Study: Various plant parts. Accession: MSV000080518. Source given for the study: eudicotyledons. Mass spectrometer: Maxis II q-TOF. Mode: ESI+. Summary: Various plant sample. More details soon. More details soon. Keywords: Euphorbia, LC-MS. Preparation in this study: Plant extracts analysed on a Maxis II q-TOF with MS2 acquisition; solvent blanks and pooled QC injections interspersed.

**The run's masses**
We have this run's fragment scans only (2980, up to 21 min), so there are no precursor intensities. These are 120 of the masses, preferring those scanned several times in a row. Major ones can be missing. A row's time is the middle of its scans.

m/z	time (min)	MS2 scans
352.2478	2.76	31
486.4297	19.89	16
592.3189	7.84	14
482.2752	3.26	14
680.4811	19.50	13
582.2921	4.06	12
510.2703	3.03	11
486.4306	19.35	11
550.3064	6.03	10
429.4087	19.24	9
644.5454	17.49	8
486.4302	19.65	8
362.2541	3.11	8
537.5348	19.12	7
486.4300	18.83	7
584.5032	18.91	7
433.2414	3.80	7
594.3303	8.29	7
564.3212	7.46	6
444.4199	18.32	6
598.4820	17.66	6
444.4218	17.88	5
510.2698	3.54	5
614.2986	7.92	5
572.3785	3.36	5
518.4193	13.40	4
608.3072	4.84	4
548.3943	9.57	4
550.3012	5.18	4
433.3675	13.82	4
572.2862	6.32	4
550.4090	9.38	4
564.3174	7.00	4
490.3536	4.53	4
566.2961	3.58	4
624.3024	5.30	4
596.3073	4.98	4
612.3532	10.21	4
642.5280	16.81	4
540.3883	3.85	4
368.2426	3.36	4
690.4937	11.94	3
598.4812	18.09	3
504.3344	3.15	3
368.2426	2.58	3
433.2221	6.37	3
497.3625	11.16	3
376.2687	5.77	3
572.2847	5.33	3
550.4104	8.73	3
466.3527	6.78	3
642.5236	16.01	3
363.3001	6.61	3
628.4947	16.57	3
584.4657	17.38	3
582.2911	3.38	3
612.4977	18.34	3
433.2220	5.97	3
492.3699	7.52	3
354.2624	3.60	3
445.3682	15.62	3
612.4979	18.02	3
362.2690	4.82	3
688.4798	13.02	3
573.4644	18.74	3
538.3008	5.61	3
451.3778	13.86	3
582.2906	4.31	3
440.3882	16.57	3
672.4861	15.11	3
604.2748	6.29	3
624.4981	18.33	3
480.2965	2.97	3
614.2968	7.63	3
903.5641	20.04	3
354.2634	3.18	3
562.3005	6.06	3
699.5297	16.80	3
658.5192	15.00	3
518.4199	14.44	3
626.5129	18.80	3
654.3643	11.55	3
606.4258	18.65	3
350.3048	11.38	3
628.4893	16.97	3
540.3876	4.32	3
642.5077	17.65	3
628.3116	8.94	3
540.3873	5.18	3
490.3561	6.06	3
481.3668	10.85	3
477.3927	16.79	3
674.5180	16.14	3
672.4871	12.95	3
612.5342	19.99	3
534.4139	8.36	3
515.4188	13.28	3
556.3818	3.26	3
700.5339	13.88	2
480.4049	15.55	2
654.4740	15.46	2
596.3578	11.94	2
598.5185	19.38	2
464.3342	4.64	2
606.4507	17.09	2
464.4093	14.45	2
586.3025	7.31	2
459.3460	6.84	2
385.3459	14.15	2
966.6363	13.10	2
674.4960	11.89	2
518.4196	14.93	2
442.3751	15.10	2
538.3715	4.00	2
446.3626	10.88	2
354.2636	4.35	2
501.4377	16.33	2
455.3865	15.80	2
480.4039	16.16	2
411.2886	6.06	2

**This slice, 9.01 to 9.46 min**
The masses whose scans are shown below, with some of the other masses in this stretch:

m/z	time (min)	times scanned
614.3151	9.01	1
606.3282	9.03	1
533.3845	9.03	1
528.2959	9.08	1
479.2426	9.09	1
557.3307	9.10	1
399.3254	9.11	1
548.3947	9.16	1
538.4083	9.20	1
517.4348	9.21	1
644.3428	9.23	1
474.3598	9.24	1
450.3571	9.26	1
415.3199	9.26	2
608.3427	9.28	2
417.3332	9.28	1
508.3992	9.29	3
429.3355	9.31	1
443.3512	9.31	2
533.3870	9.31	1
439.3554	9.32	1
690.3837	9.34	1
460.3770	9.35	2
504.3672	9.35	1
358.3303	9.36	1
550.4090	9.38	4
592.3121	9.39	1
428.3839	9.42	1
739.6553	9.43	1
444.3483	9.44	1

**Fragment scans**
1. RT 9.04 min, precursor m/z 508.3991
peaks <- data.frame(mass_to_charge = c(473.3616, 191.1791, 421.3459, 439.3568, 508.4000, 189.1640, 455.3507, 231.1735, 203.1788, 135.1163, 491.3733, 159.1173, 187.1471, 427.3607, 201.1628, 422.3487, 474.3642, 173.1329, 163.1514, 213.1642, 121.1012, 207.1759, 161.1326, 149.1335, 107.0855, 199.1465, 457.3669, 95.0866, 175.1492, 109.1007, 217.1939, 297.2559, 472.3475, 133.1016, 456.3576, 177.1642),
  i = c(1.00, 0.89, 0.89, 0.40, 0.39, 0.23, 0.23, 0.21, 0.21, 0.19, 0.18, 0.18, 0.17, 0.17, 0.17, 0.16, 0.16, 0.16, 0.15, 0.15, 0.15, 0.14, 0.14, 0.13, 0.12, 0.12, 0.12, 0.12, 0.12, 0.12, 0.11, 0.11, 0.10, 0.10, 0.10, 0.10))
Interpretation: Likely formula C30H50O5 ([M+NH4]+, ion C30H54NO5+). (p = 0.94).
Peaks: 508.4000 = precursor; 491.3733 = C30H51O5+; 473.3616 = C30H49O4+; 455.3507 = C30H47O3+; 427.3607 = C29H47O2+; 231.1735 = C16H23O+; 217.1939 = C16H25+; 213.1642 = C16H21+; 207.1759 = C14H23O+; 201.1628 = C15H21+; 199.1465 = C15H19+; 187.1471 = C14H19+; 177.1642 = C13H21+; 175.1492 = C13H19+; 173.1329 = C13H17+; 159.1173 = C12H15+; 133.1016 = C10H13+; 109.1007 = C8H13+; 107.0855 = C8H11+; 95.0866 = C7H11+

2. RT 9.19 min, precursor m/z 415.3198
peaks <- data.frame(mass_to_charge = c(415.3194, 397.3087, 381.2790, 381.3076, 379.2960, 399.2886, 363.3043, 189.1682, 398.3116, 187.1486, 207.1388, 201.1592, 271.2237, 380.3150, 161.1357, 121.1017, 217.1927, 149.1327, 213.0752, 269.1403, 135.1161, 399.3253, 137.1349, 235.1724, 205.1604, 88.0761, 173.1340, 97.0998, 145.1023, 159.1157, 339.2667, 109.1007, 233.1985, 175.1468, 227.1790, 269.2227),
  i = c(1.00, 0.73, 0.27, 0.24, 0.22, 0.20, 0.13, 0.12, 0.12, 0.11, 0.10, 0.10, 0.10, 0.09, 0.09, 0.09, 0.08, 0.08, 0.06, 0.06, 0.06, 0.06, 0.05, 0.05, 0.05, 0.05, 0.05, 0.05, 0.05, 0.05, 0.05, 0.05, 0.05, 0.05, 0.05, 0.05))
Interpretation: Composition C27H43O3+; not identified further. (p = 0.91).
Structure candidates for C27H42O3 [M+H]+, most likely first: delta7-Dafachronic acid, CC(CCCC(C)C1CCC2C3=CCC4CC(=O)CCC4(C)C3CCC21C)C(=O)O, p=10%; other, p=90%
Peaks: 415.3194 = precursor; 399.2886 = C26H39O3+; 397.3087 = C27H41O2+; 381.2790 = C26H37O2+; 379.2960 = C27H39O+; 339.2667 = C24H35O+; 271.2237 = C16H31O3+; 269.2227 = C20H29+; 227.1790 = C17H23+; 217.1927 = C16H25+; 207.1388 = C13H19O2+; 205.1604 = C14H21O+; 187.1486 = C14H19+; 175.1468 = C13H19+; 173.1340 = C13H17+; 159.1157 = C12H15+; 145.1023 = C11H13+; 109.1007 = C8H13+; 97.0998 = C7H13+

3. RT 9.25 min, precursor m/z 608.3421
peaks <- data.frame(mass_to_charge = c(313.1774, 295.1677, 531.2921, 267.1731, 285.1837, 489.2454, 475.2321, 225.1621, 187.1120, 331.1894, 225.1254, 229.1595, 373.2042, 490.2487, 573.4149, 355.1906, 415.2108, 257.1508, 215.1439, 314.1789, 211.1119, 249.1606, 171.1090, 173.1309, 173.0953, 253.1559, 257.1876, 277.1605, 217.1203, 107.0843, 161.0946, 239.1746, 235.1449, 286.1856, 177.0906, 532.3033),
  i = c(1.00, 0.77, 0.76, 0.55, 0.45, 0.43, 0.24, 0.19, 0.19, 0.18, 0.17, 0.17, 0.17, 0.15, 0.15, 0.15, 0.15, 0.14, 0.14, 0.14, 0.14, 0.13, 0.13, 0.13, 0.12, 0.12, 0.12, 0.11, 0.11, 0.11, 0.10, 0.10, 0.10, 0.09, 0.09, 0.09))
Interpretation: Likely formula C32H46O10 ([M+NH4]+, ion C32H50NO10+). (p = 0.96). Class: Prenol lipids.
Peaks: 531.2921 = C30H43O8+; 489.2454 = C27H37O8+; 475.2321 = C26H35O8+; 415.2108 = C24H31O6+; 355.1906 = C22H27O4+; 331.1894 = C20H27O4+; 313.1774 = C20H25O3+; 295.1677 = C20H23O2+; 285.1837 = C19H25O2+; 277.1605 = C20H21O+; 267.1731 = C19H23O+; 257.1876 = C18H25O+; 257.1508 = C17H21O2+; 253.1559 = C18H21O+; 249.1606 = C19H21+; 235.1449 = C18H19+; 229.1595 = C16H21O+; 225.1621 = C17H21+; 225.1254 = C16H17O+; 217.1203 = C14H17O2+; 215.1439 = C15H19O+; 211.1119 = C15H15O+; 187.1120 = C13H15O+; 177.0906 = C11H13O2+; 173.1309 = C13H17+; 173.0953 = C12H13O+; 161.0946 = C11H13O+; 107.0843 = C8H11+

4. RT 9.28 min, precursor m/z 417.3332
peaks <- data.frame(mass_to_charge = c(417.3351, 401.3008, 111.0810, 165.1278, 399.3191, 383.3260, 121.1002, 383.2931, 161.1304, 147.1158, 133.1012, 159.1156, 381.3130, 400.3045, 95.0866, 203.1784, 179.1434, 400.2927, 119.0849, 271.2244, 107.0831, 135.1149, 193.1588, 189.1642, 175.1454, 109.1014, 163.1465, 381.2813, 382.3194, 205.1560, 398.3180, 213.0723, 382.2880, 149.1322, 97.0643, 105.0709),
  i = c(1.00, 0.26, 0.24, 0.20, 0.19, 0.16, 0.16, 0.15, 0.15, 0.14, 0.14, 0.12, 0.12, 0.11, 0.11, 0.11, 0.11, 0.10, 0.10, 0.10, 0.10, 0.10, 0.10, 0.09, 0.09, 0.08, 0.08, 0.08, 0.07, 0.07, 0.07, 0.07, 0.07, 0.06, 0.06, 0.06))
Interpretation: Tentative composition C27H45O3+. (p = 0.85).
Structure candidates for C27H44O3 [M+H]+, most likely first: Calcitriol, C=C1C(=CC=C2CCCC3(C)C2CCC3C(C)CCCC(C)(C)O)CC(O)CC1O, p=19%; Secalciferol, C=C1CCC(O)CC1=CC=C1CCCC2(C)C1CCC2C(C)CCC(O)C(C)(C)O, p=10%; Tacalcitol, C=C1C(=CC=C2CCCC3(C)C2CCC3C(C)CCC(O)C(C)C)CC(O)CC1O, p=5%; other, p=66%
Peaks: 417.3351 = precursor; 401.3008 = C26H41O3+; 383.2931 = C26H39O2+; 381.3130 = C27H41O+; 271.2244 = C16H31O3+; 205.1560 = C14H21O+; 193.1588 = C13H21O+; 179.1434 = C12H19O+; 165.1278 = C11H17O+; 159.1156 = C12H15+; 147.1158 = C11H15+; 133.1012 = C10H13+; 119.0849 = C9H11+; 111.0810 = C7H11O+; 109.1014 = C8H13+; 105.0709 = C8H9+; 97.0643 = C6H9O+; 95.0866 = C7H11+

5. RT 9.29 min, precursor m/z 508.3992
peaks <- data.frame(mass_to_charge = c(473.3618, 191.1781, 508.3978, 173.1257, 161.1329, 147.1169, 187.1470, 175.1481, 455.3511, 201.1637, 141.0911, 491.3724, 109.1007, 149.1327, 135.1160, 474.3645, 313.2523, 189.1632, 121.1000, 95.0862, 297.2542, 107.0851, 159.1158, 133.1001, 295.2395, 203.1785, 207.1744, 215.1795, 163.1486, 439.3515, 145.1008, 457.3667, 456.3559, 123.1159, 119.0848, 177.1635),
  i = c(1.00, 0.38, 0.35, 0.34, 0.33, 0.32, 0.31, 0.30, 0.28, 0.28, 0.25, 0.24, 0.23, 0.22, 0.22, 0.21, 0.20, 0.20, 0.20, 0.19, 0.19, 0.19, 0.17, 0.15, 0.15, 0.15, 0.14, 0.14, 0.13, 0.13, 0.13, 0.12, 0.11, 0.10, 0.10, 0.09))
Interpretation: Likely formula C30H50O5 ([M+NH4]+, ion C30H54NO5+). (p = 0.97).
Peaks: 508.3978 = precursor; 491.3724 = C30H51O5+; 473.3618 = C30H49O4+; 455.3511 = C30H47O3+; 215.1795 = C16H23+; 207.1744 = C14H23O+; 201.1637 = C15H21+; 187.1470 = C14H19+; 177.1635 = C13H21+; 175.1481 = C13H19+; 159.1158 = C12H15+; 147.1169 = C11H15+; 145.1008 = C11H13+; 141.0911 = C8H13O2+; 133.1001 = C10H13+; 119.0848 = C9H11+; 109.1007 = C8H13+; 107.0851 = C8H11+; 95.0862 = C7H11+

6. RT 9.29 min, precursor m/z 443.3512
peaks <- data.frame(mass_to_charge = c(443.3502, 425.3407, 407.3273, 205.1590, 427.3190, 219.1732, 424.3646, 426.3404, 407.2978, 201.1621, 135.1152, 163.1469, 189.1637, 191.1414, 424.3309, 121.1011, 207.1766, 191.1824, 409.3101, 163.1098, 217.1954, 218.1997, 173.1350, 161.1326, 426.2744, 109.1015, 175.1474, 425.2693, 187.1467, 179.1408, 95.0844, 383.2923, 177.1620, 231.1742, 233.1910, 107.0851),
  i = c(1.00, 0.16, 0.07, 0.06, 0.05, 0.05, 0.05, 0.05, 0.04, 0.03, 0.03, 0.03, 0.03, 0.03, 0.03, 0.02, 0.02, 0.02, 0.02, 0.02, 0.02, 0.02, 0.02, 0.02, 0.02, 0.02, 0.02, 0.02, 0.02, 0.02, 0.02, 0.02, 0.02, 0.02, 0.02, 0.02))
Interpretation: Likely formula C29H46O3 ([M+H]+, ion C29H47O3+). (p = 0.93).
Peaks: 443.3502 = precursor; 427.3190 = C28H43O3+; 425.3407 = C29H45O2+; 409.3101 = C28H41O2+; 407.3273 = C29H43O+; 383.2923 = C26H39O2+; 233.1910 = C16H25O+; 231.1742 = C16H23O+; 219.1732 = C15H23O+; 217.1954 = C16H25+; 205.1590 = C14H21O+; 201.1621 = C15H21+; 191.1414 = C13H19O+; 187.1467 = C14H19+; 179.1408 = C12H19O+; 177.1620 = C13H21+; 175.1474 = C13H19+; 163.1098 = C11H15O+; 109.1015 = C8H13+; 107.0851 = C8H11+; 95.0844 = C7H11+

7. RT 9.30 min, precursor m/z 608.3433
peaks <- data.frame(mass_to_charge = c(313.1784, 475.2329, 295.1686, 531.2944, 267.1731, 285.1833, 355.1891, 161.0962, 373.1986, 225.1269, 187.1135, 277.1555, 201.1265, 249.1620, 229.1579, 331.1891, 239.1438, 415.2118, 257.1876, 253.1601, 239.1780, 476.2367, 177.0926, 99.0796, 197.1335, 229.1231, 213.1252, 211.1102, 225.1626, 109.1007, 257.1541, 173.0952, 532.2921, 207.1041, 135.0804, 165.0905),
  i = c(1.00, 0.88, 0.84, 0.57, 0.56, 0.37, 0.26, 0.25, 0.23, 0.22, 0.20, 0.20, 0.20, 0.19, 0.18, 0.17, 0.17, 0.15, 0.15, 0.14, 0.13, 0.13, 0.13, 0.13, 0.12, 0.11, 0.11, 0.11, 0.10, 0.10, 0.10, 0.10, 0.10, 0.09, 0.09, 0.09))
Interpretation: Likely formula C32H46O10 ([M+NH4]+, ion C32H50NO10+). (p = 0.97). Class: Prenol lipids.
Peaks: 532.2921 = C29H42NO8+; 531.2944 = C30H43O8+; 475.2329 = C26H35O8+; 415.2118 = C24H31O6+; 373.1986 = C22H29O5+; 355.1891 = C22H27O4+; 331.1891 = C20H27O4+; 313.1784 = C20H25O3+; 295.1686 = C20H23O2+; 285.1833 = C19H25O2+; 277.1555 = C20H21O+; 267.1731 = C19H23O+; 257.1876 = C18H25O+; 257.1541 = C17H21O2+; 253.1601 = C18H21O+; 249.1620 = C19H21+; 239.1780 = C18H23+; 239.1438 = C17H19O+; 229.1579 = C16H21O+; 229.1231 = C15H17O2+; 225.1626 = C17H21+; 225.1269 = C16H17O+; 213.1252 = C15H17O+; 211.1102 = C15H15O+; 201.1265 = C14H17O+; 197.1335 = C15H17+; 187.1135 = C13H15O+; 177.0926 = C11H13O2+; 173.0952 = C12H13O+; 165.0905 = C10H13O2+; 161.0962 = C11H13O+; 135.0804 = C9H11O+; 109.1007 = C8H13+; 99.0796 = C6H11O+

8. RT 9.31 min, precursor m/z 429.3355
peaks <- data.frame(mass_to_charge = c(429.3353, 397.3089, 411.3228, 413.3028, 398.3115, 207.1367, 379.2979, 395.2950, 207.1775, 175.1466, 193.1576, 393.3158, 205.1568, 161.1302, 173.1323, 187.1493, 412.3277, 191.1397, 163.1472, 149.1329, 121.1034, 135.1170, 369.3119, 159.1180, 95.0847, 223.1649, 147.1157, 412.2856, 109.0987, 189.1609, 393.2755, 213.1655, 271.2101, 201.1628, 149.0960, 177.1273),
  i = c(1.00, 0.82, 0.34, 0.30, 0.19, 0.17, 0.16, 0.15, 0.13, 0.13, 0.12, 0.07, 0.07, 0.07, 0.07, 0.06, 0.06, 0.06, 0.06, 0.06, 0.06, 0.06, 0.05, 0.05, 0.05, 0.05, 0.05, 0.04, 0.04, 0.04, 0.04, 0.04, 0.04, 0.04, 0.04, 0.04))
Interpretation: Likely formula C28H44O3 ([M+H]+, ion C28H45O3+). (p = 0.84).
Peaks: 429.3353 = precursor; 413.3028 = C27H41O3+; 411.3228 = C28H43O2+; 397.3089 = C27H41O2+; 395.2950 = C27H39O2+; 393.3158 = C28H41O+; 379.2979 = C27H39O+; 369.3119 = C26H41O+; 213.1655 = C16H21+; 207.1367 = C13H19O2+; 205.1568 = C14H21O+; 201.1628 = C15H21+; 193.1576 = C13H21O+; 187.1493 = C14H19+; 177.1273 = C12H17O+; 175.1466 = C13H19+; 173.1323 = C13H17+; 159.1180 = C12H15+; 149.0960 = C10H13O+; 147.1157 = C11H15+; 95.0847 = C7H11+

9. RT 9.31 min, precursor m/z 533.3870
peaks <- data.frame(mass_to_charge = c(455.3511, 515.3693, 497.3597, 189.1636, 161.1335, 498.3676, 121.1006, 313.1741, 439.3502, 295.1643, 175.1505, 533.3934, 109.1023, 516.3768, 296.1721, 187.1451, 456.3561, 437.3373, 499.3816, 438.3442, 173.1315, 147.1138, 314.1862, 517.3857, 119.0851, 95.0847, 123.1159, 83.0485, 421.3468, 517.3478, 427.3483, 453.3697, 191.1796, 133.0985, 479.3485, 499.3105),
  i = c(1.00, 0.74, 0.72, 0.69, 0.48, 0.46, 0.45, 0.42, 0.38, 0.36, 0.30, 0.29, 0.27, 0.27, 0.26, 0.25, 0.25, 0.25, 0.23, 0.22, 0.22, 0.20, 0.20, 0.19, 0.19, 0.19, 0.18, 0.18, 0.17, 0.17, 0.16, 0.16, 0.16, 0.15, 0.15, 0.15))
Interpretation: Tentative composition C32H53O6+. This ion alone may not settle the call. (p = 0.84).
Peaks: 517.3478 = C31H49O6+; 515.3693 = C32H51O5+; 497.3597 = C32H49O4+; 479.3485 = C32H47O3+; 455.3511 = C30H47O3+; 453.3697 = C31H49O2+; 437.3373 = C30H45O2+; 173.1315 = C13H17+; 119.0851 = C9H11+; 109.1023 = C8H13+; 95.0847 = C7H11+; 83.0485 = C5H7O+

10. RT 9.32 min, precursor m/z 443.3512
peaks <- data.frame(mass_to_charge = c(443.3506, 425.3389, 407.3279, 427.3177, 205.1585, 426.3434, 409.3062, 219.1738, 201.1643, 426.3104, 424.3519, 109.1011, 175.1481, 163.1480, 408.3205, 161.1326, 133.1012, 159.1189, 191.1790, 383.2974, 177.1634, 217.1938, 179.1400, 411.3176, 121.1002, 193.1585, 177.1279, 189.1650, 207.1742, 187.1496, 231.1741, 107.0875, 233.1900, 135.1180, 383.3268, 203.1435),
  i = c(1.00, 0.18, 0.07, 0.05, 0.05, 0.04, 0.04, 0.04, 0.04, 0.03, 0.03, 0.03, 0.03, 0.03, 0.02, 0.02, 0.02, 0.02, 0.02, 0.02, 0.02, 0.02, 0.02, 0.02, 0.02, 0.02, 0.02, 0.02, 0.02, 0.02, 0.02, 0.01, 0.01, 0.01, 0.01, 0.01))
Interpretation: Composition C29H47O3+; not identified further. (p = 1.00).
Peaks: 443.3506 = precursor; 427.3177 = C28H43O3+; 425.3389 = C29H45O2+; 409.3062 = C28H41O2+; 407.3279 = C29H43O+; 383.3268 = C27H43O+; 383.2974 = C26H39O2+; 233.1900 = C16H25O+; 231.1741 = C16H23O+; 219.1738 = C15H23O+; 217.1938 = C16H25+; 207.1742 = C14H23O+; 205.1585 = C14H21O+; 203.1435 = C14H19O+; 201.1643 = C15H21+; 193.1585 = C13H21O+; 187.1496 = C14H19+; 177.1634 = C13H21+; 177.1279 = C12H17O+; 175.1481 = C13H19+; 133.1012 = C10H13+; 109.1011 = C8H13+

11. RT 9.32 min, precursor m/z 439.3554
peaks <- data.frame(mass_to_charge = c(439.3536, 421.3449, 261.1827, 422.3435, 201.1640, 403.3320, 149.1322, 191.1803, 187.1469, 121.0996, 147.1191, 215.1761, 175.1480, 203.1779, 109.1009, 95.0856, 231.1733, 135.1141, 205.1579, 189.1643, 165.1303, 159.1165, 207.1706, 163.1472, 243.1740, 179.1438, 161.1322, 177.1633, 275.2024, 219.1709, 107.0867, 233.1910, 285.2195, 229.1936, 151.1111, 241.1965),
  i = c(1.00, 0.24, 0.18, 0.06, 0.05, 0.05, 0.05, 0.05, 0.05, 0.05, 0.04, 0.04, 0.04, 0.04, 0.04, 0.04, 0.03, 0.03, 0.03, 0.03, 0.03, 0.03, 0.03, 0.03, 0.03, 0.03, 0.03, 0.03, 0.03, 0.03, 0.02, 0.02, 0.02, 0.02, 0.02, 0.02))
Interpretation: Tentative composition C30H47O2+. (p = 0.86).
Peaks: 439.3536 = precursor; 421.3449 = C30H45O+; 403.3320 = C30H43+; 285.2195 = C20H29O+; 275.2024 = C18H27O2+; 261.1827 = C17H25O2+; 243.1740 = C17H23O+; 241.1965 = C18H25+; 233.1910 = C16H25O+; 231.1733 = C16H23O+; 229.1936 = C17H25+; 205.1579 = C14H21O+; 201.1640 = C15H21+; 187.1469 = C14H19+; 179.1438 = C12H19O+; 177.1633 = C13H21+; 175.1480 = C13H19+; 159.1165 = C12H15+; 151.1111 = C10H15O+; 109.1009 = C8H13+; 107.0867 = C8H11+; 95.0856 = C7H11+

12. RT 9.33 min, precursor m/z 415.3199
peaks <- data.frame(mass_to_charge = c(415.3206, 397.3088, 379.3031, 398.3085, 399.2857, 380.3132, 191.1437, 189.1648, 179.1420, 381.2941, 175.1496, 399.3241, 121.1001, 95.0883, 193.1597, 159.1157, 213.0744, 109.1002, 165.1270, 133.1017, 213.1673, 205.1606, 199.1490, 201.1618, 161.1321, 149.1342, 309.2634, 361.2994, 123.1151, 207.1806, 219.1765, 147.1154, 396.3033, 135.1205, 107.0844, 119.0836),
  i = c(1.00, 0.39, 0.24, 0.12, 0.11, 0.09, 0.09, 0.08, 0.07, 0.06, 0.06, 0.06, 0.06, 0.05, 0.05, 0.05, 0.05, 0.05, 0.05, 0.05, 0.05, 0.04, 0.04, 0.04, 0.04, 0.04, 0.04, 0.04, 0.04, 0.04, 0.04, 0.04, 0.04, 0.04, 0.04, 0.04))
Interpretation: Composition C27H43O3+; not identified further. (p = 0.96).
Peaks: 415.3206 = precursor; 399.2857 = C26H39O3+; 397.3088 = C27H41O2+; 379.3031 = C27H39O+; 205.1606 = C14H21O+; 201.1618 = C15H21+; 199.1490 = C15H19+; 193.1597 = C13H21O+; 191.1437 = C13H19O+; 179.1420 = C12H19O+; 175.1496 = C13H19+; 165.1270 = C11H17O+; 159.1157 = C12H15+; 147.1154 = C11H15+; 133.1017 = C10H13+; 119.0836 = C9H11+; 109.1002 = C8H13+; 107.0844 = C8H11+

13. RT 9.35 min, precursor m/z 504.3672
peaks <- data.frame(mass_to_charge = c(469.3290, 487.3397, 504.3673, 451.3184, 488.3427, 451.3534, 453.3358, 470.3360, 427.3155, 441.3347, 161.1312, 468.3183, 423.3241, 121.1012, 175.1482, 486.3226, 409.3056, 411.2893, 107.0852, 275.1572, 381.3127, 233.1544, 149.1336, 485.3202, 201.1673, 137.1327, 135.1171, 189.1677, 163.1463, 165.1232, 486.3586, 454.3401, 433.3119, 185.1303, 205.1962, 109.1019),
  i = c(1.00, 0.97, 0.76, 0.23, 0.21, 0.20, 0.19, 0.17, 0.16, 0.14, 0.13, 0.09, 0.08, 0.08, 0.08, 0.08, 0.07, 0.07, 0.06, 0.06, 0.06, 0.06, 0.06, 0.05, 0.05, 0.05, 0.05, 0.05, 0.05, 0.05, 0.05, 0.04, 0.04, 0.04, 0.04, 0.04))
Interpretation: Likely formula C30H46O5 ([M+NH4]+, ion C30H50NO5+). (p = 0.94).
Peaks: 504.3673 = precursor; 487.3397 = C30H47O5+; 486.3586 = C30H48NO4+; 469.3290 = C30H45O4+; 451.3184 = C30H43O3+; 441.3347 = C29H45O3+; 433.3119 = C30H41O2+; 427.3155 = C28H43O3+; 423.3241 = C29H43O2+; 411.2893 = C27H39O3+; 409.3056 = C28H41O2+; 381.3127 = C27H41O+; 233.1544 = C15H21O2+; 205.1962 = C15H25+; 185.1303 = C14H17+; 175.1482 = C13H19+; 137.1327 = C10H17+; 109.1019 = C8H13+; 107.0852 = C8H11+

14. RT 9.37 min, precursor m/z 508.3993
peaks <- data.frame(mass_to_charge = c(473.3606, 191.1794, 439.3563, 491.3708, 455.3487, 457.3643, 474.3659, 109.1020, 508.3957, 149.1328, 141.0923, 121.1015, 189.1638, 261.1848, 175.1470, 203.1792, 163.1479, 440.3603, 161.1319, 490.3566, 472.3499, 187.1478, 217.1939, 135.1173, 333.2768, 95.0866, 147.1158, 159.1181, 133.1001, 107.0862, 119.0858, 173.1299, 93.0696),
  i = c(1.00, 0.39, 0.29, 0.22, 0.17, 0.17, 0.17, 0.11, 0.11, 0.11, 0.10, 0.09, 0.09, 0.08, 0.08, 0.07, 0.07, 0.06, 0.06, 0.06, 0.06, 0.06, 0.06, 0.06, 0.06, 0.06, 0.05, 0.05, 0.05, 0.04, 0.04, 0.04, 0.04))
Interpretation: Likely formula C30H50O5 ([M+NH4]+, ion C30H54NO5+). (p = 0.96).
Peaks: 508.3957 = precursor; 491.3708 = C30H51O5+; 473.3606 = C30H49O4+; 455.3487 = C30H47O3+; 333.2768 = C22H37O2+; 261.1848 = C17H25O2+; 217.1939 = C16H25+; 187.1478 = C14H19+; 175.1470 = C13H19+; 159.1181 = C12H15+; 147.1158 = C11H15+; 141.0923 = C8H13O2+; 133.1001 = C10H13+; 119.0858 = C9H11+; 109.1020 = C8H13+; 107.0862 = C8H11+; 95.0866 = C7H11+; 93.0696 = C7H9+

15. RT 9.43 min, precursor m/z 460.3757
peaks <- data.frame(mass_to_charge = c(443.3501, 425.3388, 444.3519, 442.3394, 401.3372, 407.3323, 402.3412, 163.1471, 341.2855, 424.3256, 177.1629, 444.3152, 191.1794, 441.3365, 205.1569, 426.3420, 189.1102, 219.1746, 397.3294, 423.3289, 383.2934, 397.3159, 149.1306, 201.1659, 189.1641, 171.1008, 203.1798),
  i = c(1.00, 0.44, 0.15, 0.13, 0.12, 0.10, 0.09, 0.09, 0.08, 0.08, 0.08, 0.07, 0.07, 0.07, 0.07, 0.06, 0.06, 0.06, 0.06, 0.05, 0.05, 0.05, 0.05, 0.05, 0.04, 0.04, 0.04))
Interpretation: Likely formula C29H46O3 ([M+NH4]+, ion C29H50NO3+). (p = 0.93).
Peaks: 443.3501 = C29H47O3+; 425.3388 = C29H45O2+; 407.3323 = C29H43O+; 401.3372 = C27H45O2+; 383.2934 = C26H39O2+; 341.2855 = C24H37O+; 219.1746 = C15H23O+; 205.1569 = C14H21O+; 177.1629 = C13H21+; 171.1008 = C9H15O3+

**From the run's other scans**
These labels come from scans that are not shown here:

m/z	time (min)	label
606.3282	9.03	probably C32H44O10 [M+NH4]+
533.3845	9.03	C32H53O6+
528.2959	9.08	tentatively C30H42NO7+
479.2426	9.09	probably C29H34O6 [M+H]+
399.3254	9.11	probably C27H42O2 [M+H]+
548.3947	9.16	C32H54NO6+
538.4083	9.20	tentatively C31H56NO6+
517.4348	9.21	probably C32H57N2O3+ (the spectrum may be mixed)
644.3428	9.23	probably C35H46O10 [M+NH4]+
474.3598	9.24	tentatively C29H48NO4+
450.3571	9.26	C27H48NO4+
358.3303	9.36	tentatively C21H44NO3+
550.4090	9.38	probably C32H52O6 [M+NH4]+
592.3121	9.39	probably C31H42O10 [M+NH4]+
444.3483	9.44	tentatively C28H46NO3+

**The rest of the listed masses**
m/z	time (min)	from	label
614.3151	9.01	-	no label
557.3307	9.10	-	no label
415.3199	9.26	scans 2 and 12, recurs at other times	C27H43O3+ (perhaps background, or a peak's tail)
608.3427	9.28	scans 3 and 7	probably C32H46O10 [M+NH4]+
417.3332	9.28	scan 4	tentatively C27H45O3+
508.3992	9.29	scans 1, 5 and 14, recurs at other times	probably C30H50O5 [M+NH4]+ (perhaps background, or a peak's tail)
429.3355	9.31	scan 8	probably C28H44O3 [M+H]+
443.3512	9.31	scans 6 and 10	probably C29H46O3 [M+H]+
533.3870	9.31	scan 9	tentatively C32H53O6+
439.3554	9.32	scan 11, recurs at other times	tentatively C30H47O2+ (perhaps background, or a peak's tail)
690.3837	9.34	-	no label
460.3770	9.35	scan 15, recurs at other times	probably C29H46O3 [M+NH4]+ (perhaps background, or a peak's tail)
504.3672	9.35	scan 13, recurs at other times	probably C30H46O5 [M+NH4]+ (perhaps background, or a peak's tail)
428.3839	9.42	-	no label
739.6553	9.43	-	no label